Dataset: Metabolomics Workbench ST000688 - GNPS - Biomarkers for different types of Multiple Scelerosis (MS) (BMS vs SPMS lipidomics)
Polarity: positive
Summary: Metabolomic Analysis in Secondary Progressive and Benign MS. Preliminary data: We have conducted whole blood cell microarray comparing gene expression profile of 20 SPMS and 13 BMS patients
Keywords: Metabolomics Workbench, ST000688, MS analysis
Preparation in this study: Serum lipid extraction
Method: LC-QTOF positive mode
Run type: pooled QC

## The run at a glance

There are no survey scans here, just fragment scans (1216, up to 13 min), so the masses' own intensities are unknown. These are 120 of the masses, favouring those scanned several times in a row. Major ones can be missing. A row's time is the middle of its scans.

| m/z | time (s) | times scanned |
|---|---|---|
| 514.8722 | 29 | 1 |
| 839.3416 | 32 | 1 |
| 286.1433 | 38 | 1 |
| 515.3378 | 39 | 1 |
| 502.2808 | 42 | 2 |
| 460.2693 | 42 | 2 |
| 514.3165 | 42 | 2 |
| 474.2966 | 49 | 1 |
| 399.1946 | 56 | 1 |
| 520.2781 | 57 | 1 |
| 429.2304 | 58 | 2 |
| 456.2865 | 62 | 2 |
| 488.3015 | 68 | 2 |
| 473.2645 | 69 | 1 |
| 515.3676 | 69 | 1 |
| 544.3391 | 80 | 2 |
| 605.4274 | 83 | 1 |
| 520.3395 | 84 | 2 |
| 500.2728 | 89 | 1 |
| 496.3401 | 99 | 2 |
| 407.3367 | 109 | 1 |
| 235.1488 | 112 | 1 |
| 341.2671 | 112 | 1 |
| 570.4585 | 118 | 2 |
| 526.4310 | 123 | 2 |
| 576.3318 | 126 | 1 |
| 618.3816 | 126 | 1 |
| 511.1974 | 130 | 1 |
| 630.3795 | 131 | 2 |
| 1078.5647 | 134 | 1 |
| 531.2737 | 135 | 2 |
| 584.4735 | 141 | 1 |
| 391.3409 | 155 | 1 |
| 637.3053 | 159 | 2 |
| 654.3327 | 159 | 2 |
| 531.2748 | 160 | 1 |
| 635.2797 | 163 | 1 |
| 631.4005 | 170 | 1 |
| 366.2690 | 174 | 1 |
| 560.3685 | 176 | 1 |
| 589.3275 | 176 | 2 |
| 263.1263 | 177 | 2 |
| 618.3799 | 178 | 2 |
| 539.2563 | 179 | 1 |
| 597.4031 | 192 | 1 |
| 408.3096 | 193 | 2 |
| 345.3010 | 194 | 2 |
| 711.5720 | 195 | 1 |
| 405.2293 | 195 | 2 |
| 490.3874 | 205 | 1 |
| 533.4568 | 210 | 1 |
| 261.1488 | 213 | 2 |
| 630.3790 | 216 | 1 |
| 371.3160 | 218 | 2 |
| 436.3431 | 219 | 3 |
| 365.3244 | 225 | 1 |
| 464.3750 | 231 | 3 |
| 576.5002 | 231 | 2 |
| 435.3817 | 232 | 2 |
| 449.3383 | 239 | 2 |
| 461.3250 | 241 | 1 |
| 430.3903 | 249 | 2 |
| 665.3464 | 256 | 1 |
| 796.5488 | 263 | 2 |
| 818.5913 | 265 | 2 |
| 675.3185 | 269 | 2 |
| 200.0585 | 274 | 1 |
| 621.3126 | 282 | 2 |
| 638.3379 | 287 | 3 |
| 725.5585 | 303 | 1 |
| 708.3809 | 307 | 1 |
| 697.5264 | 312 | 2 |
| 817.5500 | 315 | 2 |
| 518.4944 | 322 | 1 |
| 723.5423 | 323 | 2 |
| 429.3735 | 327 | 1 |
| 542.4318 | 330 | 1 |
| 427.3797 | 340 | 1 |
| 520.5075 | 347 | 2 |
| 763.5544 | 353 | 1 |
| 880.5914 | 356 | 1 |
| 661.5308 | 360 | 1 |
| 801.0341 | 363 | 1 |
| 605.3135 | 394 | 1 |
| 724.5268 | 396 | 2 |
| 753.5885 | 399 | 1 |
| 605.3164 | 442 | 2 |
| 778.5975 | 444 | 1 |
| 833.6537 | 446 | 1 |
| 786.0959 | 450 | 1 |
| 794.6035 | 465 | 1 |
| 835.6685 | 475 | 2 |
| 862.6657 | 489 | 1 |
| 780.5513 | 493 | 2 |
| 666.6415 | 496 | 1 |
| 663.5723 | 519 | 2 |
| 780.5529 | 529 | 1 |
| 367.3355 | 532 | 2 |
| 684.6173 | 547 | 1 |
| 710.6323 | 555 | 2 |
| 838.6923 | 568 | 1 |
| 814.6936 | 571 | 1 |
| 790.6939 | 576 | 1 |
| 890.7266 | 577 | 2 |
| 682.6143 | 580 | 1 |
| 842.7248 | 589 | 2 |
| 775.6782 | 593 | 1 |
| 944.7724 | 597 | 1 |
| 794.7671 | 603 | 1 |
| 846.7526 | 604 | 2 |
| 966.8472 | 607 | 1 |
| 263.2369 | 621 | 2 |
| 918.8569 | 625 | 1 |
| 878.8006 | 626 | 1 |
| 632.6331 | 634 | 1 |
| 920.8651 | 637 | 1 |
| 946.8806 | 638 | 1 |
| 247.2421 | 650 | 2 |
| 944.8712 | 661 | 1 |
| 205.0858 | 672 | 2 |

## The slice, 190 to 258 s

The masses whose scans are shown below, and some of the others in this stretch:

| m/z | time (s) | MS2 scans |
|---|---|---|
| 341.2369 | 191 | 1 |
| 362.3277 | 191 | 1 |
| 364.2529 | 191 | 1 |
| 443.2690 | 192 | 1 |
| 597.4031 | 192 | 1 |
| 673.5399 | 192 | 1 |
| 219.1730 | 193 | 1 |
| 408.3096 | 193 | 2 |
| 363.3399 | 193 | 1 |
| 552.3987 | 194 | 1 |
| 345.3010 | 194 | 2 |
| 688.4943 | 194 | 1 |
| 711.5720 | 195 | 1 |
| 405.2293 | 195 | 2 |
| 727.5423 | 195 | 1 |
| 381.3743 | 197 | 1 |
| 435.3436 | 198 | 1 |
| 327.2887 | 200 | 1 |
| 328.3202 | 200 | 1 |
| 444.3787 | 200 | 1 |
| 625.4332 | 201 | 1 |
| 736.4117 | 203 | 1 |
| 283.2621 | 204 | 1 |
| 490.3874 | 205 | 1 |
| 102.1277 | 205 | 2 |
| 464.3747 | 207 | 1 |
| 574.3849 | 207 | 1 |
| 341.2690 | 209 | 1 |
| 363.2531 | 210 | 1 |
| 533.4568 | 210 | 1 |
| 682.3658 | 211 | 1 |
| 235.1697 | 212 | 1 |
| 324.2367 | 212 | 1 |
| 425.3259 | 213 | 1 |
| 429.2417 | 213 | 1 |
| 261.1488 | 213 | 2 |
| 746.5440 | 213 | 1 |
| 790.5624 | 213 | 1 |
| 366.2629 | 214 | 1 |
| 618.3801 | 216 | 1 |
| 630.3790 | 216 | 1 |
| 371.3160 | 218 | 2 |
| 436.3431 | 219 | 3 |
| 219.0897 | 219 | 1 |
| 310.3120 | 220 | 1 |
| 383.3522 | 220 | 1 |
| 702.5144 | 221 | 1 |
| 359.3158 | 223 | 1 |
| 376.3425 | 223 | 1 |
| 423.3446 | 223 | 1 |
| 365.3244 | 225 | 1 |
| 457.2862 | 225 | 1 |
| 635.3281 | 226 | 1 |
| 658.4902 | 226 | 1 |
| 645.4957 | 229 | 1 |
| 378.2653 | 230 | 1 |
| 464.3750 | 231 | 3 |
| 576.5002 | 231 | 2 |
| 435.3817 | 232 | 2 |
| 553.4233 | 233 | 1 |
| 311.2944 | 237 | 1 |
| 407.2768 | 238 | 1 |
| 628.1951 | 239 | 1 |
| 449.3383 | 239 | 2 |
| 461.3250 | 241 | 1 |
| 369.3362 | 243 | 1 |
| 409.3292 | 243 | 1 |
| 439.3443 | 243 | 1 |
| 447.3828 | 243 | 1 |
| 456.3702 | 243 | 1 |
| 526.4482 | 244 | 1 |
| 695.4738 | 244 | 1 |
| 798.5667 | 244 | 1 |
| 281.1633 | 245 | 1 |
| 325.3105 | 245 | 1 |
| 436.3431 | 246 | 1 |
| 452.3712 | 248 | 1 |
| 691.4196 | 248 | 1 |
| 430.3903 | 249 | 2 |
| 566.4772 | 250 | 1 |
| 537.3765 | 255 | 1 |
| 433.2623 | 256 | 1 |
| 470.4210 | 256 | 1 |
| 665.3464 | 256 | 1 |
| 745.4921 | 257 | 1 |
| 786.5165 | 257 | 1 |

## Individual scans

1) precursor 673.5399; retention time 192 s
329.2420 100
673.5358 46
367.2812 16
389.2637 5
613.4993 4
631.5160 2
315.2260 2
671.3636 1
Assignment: Formula candidates: C37H73N2O8+, score 0.10.

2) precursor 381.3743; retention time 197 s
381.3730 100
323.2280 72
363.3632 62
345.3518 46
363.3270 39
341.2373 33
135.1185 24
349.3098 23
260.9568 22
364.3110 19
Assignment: Best ion formula, uncertain: C25H49O2+.

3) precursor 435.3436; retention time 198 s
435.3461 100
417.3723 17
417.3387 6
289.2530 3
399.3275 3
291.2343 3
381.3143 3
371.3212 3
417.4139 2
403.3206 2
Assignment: Unassigned.

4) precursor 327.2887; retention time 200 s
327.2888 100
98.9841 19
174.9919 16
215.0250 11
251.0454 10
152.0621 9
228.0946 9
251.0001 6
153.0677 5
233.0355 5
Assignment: Best ion formula, uncertain: C20H39O3+. The call may need more than this one scan.

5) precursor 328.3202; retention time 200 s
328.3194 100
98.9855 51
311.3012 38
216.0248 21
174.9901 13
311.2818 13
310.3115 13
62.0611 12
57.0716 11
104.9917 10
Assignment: Best ion formula, uncertain: C20H42NO2+.

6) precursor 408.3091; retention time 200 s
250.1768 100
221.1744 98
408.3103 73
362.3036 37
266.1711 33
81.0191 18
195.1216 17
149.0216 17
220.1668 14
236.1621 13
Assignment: Neutral losses: CH2O2 to 362.3036.

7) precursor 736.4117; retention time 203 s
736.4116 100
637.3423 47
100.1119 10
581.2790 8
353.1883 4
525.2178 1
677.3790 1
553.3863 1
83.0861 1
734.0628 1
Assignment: Formula candidates: C35H62NO15+, score 0.44. Small ions: 100.1119 C6H14N+.

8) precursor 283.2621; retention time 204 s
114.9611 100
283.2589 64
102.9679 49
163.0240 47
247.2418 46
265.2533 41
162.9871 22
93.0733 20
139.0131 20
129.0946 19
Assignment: The ion is C18H35O2+.

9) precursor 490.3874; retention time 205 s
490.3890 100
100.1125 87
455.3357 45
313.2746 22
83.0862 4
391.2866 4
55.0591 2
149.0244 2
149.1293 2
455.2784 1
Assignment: Ion C30H52NO4+, likely [M+H]+ of C30H51NO4; structure open.
Peak formulas, by exact mass: 83.0862 = C6H11+ | 100.1125 = C6H14N+ | 313.2746 = C19H37O3+ | 490.3890 = precursor

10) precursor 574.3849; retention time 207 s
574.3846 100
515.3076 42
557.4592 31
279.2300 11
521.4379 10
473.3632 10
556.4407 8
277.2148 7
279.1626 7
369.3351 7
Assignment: Ion C28H58NNaO7P+, likely [M+Na]+ of C28H58NO7P; structure open.
Peak formulas, by exact mass: 369.3351 = C23H45O3+ | 515.3076 = C25H49NaO7P+ loss of C3H9N | 574.3846 = precursor

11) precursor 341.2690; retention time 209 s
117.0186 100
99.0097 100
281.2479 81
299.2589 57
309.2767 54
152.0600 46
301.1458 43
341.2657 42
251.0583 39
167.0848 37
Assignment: Best ion formula, uncertain: C20H37O4+.

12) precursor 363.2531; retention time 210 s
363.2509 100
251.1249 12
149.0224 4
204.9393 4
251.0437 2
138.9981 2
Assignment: Tentatively Bis(2-ethylhexyl), CCCCC(CC)COC(=O)C=CC(=O)OCC(CC)CCCC (C20H36O4, [M+Na]+). This ion alone may not settle the call.
Peak formulas, by exact mass: 251.1249 = C12H20NaO4+ | 363.2509 = precursor

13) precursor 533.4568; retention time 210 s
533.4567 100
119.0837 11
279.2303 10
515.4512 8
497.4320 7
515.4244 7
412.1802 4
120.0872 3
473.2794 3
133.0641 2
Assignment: Best ion formula, uncertain: C34H61O4+. A better scan would help confirm this.

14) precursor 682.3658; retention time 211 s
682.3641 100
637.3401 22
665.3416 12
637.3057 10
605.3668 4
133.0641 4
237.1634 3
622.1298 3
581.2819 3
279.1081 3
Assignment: Neutral losses: CH3NO to 637.3401, C2H7N to 637.3057.

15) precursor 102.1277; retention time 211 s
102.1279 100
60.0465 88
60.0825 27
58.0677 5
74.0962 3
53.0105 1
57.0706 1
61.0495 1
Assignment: Best ion formula, uncertain: C6H16N+.

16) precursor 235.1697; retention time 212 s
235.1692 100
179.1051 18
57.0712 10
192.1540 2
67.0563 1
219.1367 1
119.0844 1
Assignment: Ion C15H23O2+, likely [M+H]+ of C15H22O2; structure open.
Peak formulas, by exact mass: 179.1051 = C11H15O2+ loss of C4H8 | 219.1367 = C14H19O2+ loss of CH4 | 235.1692 = precursor
Ranked candidates for C15H22O2 [M+H]+: 0.25 Petasol, C=C(C)C1CC2(C)C(=CC1=O)CCC(O)C2C | 0.08 3,5-Ditert-butyl-4-hydroxybenzaldehyde, CC(C)(C)c1cc(C=O)cc(C(C)(C)C)c1O | 0.67 other

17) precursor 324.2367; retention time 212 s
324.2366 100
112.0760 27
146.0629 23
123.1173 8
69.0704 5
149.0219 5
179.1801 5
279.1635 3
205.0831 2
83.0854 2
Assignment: Best ion formula, uncertain: C19H34NOS+.
Peak formulas, by exact mass: 69.0704 = C5H9+ | 83.0854 = C6H11+ | 112.0760 = C6H10NO+ | 123.1173 = C9H15+ | 146.0629 = C6H12NOS+ | 179.1801 = C13H23+ | 324.2366 = precursor

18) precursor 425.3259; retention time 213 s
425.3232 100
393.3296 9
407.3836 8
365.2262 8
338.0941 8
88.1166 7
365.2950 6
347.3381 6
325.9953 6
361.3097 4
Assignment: Best ion formula, uncertain: C23H46NaO5+. This ion alone may not settle the call.

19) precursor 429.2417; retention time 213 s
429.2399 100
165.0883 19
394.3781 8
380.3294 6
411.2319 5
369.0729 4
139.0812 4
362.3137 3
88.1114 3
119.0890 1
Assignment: Neutral losses: H2O to 411.2319. Small ions: 88.1114 C5H14N+.

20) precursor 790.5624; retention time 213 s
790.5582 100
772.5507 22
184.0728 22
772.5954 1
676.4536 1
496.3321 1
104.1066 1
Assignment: Probably PC 34:2;O2, C42H80NO10P, as [M+H]+.
Peak formulas, by exact mass: 184.0728 = C5H15NO4P+ | 772.5507 = C42H79NO9P+ loss of H2O | 790.5582 = precursor

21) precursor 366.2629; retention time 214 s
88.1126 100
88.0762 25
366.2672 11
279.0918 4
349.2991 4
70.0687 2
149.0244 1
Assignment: Formula candidates: C21H36NO4+, score 0.50. If C21H36NO4+: fragment formulas: 88.1126 C5H14N+, 88.0762 C4H10NO+.

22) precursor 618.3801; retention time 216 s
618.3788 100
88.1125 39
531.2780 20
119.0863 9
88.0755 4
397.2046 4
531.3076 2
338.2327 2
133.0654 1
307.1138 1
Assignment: Small ions: 119.0863 C9H11+, 88.1125 C5H14N+, 88.0755 C4H10NO+.

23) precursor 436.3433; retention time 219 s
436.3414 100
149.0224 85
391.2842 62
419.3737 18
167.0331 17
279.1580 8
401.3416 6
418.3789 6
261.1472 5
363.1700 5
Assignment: Ion C26H46NO4+, likely [M+NH4]+ of C26H42O4; structure open. Likely class: Benzene and substituted derivatives.
Peak formulas, by exact mass: 149.0224 = C8H5O3+ | 167.0331 = C8H7O4+ | 279.1580 = C16H23O4+ | 391.2842 = C24H39O4+ loss of C2H7N | 436.3414 = precursor

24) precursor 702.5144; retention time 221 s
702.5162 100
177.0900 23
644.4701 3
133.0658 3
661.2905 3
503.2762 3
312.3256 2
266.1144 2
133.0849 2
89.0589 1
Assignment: Formula candidates: C38H72NO10+, score 0.34.

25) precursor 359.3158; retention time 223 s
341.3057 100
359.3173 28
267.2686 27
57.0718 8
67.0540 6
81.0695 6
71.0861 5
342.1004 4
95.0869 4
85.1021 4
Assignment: Tentative: MG 18:0 (C21H42O4, [M+H]+). The spectrum gives chain length, not branching or attachment site.
Peak formulas, by exact mass: 67.0540 = C5H7+ | 71.0861 = C5H11+ | 81.0695 = C6H9+ | 85.1021 = C6H13+ | 267.2686 = C18H35O+ loss of C3H8O3 | 341.3057 = C21H41O3+ loss of H2O | 359.3173 = precursor

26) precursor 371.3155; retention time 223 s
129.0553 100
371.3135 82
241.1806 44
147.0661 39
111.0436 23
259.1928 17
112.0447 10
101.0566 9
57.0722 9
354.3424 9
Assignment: Ion C22H43O4+, likely [M+H]+ of C22H42O4; structure open.
Peak formulas, by exact mass: 111.0436 = C6H7O2+ | 129.0553 = C6H9O3+ | 147.0661 = C6H11O4+ | 241.1806 = C14H25O3+ | 371.3135 = precursor

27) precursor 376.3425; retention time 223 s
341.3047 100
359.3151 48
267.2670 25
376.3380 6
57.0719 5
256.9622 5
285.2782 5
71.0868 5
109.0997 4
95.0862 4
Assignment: Elutes with scan 25, and together they fit one molecule, C21H42O4, as [M+H]+ there and [M+NH4]+ here. The ion is then C21H46NO4+.
Peak formulas, by exact mass: 267.2670 = C18H35O+ | 285.2782 = C18H37O2+ loss of C3H9NO2 | 341.3047 = C21H41O3+ loss of H2O + NH3 | 359.3151 = C21H43O4+ loss of NH3 | 376.3380 = precursor

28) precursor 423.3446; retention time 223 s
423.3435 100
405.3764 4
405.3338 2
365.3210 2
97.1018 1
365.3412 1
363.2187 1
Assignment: Neutral losses: H2O to 405.3338. Small ions: 97.1018 C7H13+.

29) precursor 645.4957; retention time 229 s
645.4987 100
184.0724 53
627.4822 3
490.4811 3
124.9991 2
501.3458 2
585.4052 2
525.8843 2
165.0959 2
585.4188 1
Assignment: [M+H]+ of SM 30:2;O2, C35H69N2O6P (rule-based lipid annotation).
Peak formulas, by exact mass: 184.0724 = C5H15NO4P+ | 627.4822 = C35H68N2O5P+ loss of H2O | 645.4987 = precursor

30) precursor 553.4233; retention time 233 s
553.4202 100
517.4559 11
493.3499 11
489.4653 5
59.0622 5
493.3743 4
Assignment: Best ion formula, uncertain: C31H57N2O6+. This ion alone may not settle the call.

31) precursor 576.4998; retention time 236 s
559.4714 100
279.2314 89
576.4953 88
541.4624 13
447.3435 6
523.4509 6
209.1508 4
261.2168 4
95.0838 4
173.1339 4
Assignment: Ion C36H66NO4+, likely [M+NH4]+ of C36H62O4; structure open.
Peak formulas, by exact mass: 279.2314 = C18H31O2+ | 447.3435 = C28H47O4+ | 523.4509 = C36H59O2+ loss of 2 H2O + NH3 | 541.4624 = C36H61O3+ loss of H2O + NH3 | 559.4714 = C36H63O4+ loss of NH3 | 576.4953 = precursor

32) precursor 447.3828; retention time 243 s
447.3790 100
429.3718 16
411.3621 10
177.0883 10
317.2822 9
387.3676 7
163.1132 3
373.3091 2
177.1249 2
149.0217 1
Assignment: Ion C29H51O3+, likely [M+H]+ of C29H50O3; structure open.
Peak formulas, by exact mass: 317.2822 = C22H37O+ | 373.3091 = C25H41O2+ loss of C4H10O | 411.3621 = C29H47O+ loss of 2 H2O | 429.3718 = C29H49O2+ loss of H2O | 447.3790 = precursor

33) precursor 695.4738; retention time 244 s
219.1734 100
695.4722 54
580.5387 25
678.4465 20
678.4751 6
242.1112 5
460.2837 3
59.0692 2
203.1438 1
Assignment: Best ion formula, uncertain: C40H63N4O6+.
Peak formulas, by exact mass: 219.1734 = C15H23O+ | 678.4465 = C40H60N3O6+ loss of NH3 | 695.4722 = precursor

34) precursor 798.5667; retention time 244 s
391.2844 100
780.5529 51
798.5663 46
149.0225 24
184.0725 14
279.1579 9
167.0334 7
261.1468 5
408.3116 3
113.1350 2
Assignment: Ion C44H81NO9P+, likely [M+H]+ of C44H80NO9P; structure open.
Peak formulas, by exact mass: 149.0225 = C8H5O3+ | 167.0334 = C8H7O4+ | 184.0725 = C5H15NO4P+ | 261.1468 = C16H21O3+ | 279.1579 = C16H23O4+ | 391.2844 = C24H39O4+ | 780.5529 = C44H79NO8P+ loss of H2O | 798.5663 = precursor

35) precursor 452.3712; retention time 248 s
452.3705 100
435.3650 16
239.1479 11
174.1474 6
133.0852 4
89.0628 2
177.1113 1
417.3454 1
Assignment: Ion C25H51NNaO4+, likely [M+Na]+ of C25H51NO4; structure open. This ion alone may not settle the call.
Peak formulas, by exact mass: 174.1474 = C9H20NO2+ | 452.3705 = precursor

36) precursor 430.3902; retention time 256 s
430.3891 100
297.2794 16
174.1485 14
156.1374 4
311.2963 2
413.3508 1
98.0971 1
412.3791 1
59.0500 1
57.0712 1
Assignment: Comes out with scan 35, and the two masses fit one molecule, C25H51NO4, as [M+Na]+ there and [M+H]+ here. So this ion is probably C25H52NO4+.
Peak formulas, by exact mass: 59.0500 = C3H7O+ | 98.0971 = C6H12N+ | 156.1374 = C9H18NO+ | 174.1485 = C9H20NO2+ | 297.2794 = C19H37O2+ | 311.2963 = C20H39O2+ | 412.3791 = C25H50NO3+ loss of H2O | 430.3891 = precursor
Ranked candidates for C25H51NO4 [M+H]+: 0.17 CCCCCCCCCCCCCCCC(=O)OC(C)CN(CC(C)O)CC(C)O (in silico) | 0.83 other

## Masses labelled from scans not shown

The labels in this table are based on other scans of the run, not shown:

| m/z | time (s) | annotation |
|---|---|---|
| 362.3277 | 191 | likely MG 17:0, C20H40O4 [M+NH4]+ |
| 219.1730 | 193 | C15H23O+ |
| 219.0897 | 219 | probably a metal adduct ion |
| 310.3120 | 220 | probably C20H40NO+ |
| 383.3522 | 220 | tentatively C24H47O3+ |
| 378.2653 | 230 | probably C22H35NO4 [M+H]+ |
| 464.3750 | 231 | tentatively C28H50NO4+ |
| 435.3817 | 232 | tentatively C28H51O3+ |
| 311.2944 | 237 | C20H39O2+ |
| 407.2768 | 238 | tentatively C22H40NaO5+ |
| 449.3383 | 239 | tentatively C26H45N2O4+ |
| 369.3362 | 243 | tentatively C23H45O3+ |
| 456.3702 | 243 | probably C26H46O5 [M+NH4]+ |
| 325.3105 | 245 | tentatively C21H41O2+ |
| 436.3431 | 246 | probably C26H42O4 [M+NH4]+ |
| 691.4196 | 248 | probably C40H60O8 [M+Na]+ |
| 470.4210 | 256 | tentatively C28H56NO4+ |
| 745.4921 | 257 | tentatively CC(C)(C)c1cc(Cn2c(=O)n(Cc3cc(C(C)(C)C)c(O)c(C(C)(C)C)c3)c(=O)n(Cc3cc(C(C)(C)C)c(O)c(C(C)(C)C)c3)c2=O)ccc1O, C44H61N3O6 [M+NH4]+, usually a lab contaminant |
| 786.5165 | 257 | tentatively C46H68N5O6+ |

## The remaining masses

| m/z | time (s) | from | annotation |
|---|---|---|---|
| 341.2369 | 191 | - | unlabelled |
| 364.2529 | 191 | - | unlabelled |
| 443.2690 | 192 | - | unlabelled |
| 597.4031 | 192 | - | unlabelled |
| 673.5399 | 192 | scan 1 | unlabelled |
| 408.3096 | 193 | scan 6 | unlabelled |
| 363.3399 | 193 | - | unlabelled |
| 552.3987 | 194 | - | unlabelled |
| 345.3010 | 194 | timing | probably [M+H]+ of the molecule that gives 362.3277 (likely MG 17:0) |
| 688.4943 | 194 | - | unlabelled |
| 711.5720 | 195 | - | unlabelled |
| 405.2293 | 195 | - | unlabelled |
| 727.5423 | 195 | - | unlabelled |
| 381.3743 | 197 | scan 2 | tentatively C25H49O2+ |
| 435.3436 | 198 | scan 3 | unlabelled |
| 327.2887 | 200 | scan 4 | tentatively C20H39O3+ |
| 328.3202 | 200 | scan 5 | tentatively C20H42NO2+ |
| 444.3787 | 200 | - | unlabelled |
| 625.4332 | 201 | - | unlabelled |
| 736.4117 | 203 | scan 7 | unlabelled |
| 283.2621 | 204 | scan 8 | probably C18H35O2+ |
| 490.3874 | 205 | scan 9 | probably C30H51NO4 [M+H]+ |
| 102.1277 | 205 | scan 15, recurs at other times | tentatively C6H16N+ (perhaps background, or a peak's tail) |
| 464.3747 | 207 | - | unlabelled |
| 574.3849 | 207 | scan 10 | probably C28H58NO7P [M+Na]+ |
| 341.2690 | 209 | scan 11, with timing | probably [M+H]+ of the molecule that gives 363.2531 (tentatively Bis(2-ethylhexyl)), usually a lab contaminant |
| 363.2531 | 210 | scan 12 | tentatively Bis(2-ethylhexyl), C20H36O4 [M+Na]+, usually a lab contaminant |
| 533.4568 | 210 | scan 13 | tentatively C34H61O4+ |
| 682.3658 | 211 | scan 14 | unlabelled |
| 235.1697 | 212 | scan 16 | probably C15H22O2 [M+H]+ |
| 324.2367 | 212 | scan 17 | tentatively C19H34NOS+ |
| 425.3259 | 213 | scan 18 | tentatively C23H46NaO5+ |
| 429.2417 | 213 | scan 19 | unlabelled |
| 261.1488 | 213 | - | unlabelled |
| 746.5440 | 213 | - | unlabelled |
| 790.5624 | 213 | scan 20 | likely PC 34:2;O2, C42H80NO10P [M+H]+ |
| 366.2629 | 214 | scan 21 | unlabelled |
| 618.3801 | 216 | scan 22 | unlabelled |
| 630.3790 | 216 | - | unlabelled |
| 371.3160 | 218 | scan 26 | probably C22H42O4 [M+H]+ |
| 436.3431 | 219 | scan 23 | probably C26H42O4 [M+NH4]+ |
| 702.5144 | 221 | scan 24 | unlabelled |
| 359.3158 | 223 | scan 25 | tentatively MG 18:0 or an isomer, C21H42O4 [M+H]+ |
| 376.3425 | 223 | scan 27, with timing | probably [M+NH4]+ of the molecule that gives 359.3158 (tentatively MG 18:0 or an isomer) |
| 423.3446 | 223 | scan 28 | unlabelled |
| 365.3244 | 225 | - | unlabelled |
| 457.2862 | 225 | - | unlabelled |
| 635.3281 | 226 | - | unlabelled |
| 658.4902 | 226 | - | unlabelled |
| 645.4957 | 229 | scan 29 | SM 30:2;O2, C35H69N2O6P [M+H]+ |
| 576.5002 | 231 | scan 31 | probably C36H62O4 [M+NH4]+ |
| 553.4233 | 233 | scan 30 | tentatively C31H57N2O6+ |
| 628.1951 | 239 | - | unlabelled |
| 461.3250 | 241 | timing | probably [M+Na]+ of the molecule that gives 456.3702 (C26H46O5) |
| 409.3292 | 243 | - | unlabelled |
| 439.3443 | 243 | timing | probably [M+H]+ of the molecule that gives 456.3702 (C26H46O5) |
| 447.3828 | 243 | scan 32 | probably C29H50O3 [M+H]+ |
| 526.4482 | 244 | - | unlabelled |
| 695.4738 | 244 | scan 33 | tentatively C40H63N4O6+ |
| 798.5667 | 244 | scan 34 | probably C44H80NO9P [M+H]+ |
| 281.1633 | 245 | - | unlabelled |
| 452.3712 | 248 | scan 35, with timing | probably [M+Na]+ of the molecule that gives 430.3903 (C25H51NO4) |
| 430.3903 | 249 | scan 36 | probably C25H51NO4 [M+H]+ |
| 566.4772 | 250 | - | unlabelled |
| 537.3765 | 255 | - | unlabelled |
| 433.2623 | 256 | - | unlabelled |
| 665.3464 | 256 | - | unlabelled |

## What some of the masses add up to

- At 191 s, 2 masses probably come from one molecule, likely MG 17:0 (C20H40O4): 362.3277 [M+NH4]+ and 345.3010 [M+H]+.
- At 210 s, 2 masses probably come from one molecule, tentatively Bis(2-ethylhexyl) (C20H36O4), usually a lab contaminant: 363.2531 [M+Na]+ and 341.2690 [M+H]+.
- At 223 s, 2 masses probably come from one molecule, tentatively MG 18:0 or an isomer (C21H42O4): 359.3158 [M+H]+ and 376.3425 [M+NH4]+.
- At 243 s, 3 masses probably come from one molecule, C26H46O5: 456.3702 [M+NH4]+, 439.3443 [M+H]+ and 461.3250 [M+Na]+.
- At 249 s, 2 masses probably come from one molecule, C25H51NO4: 430.3903 [M+H]+ and 452.3712 [M+Na]+.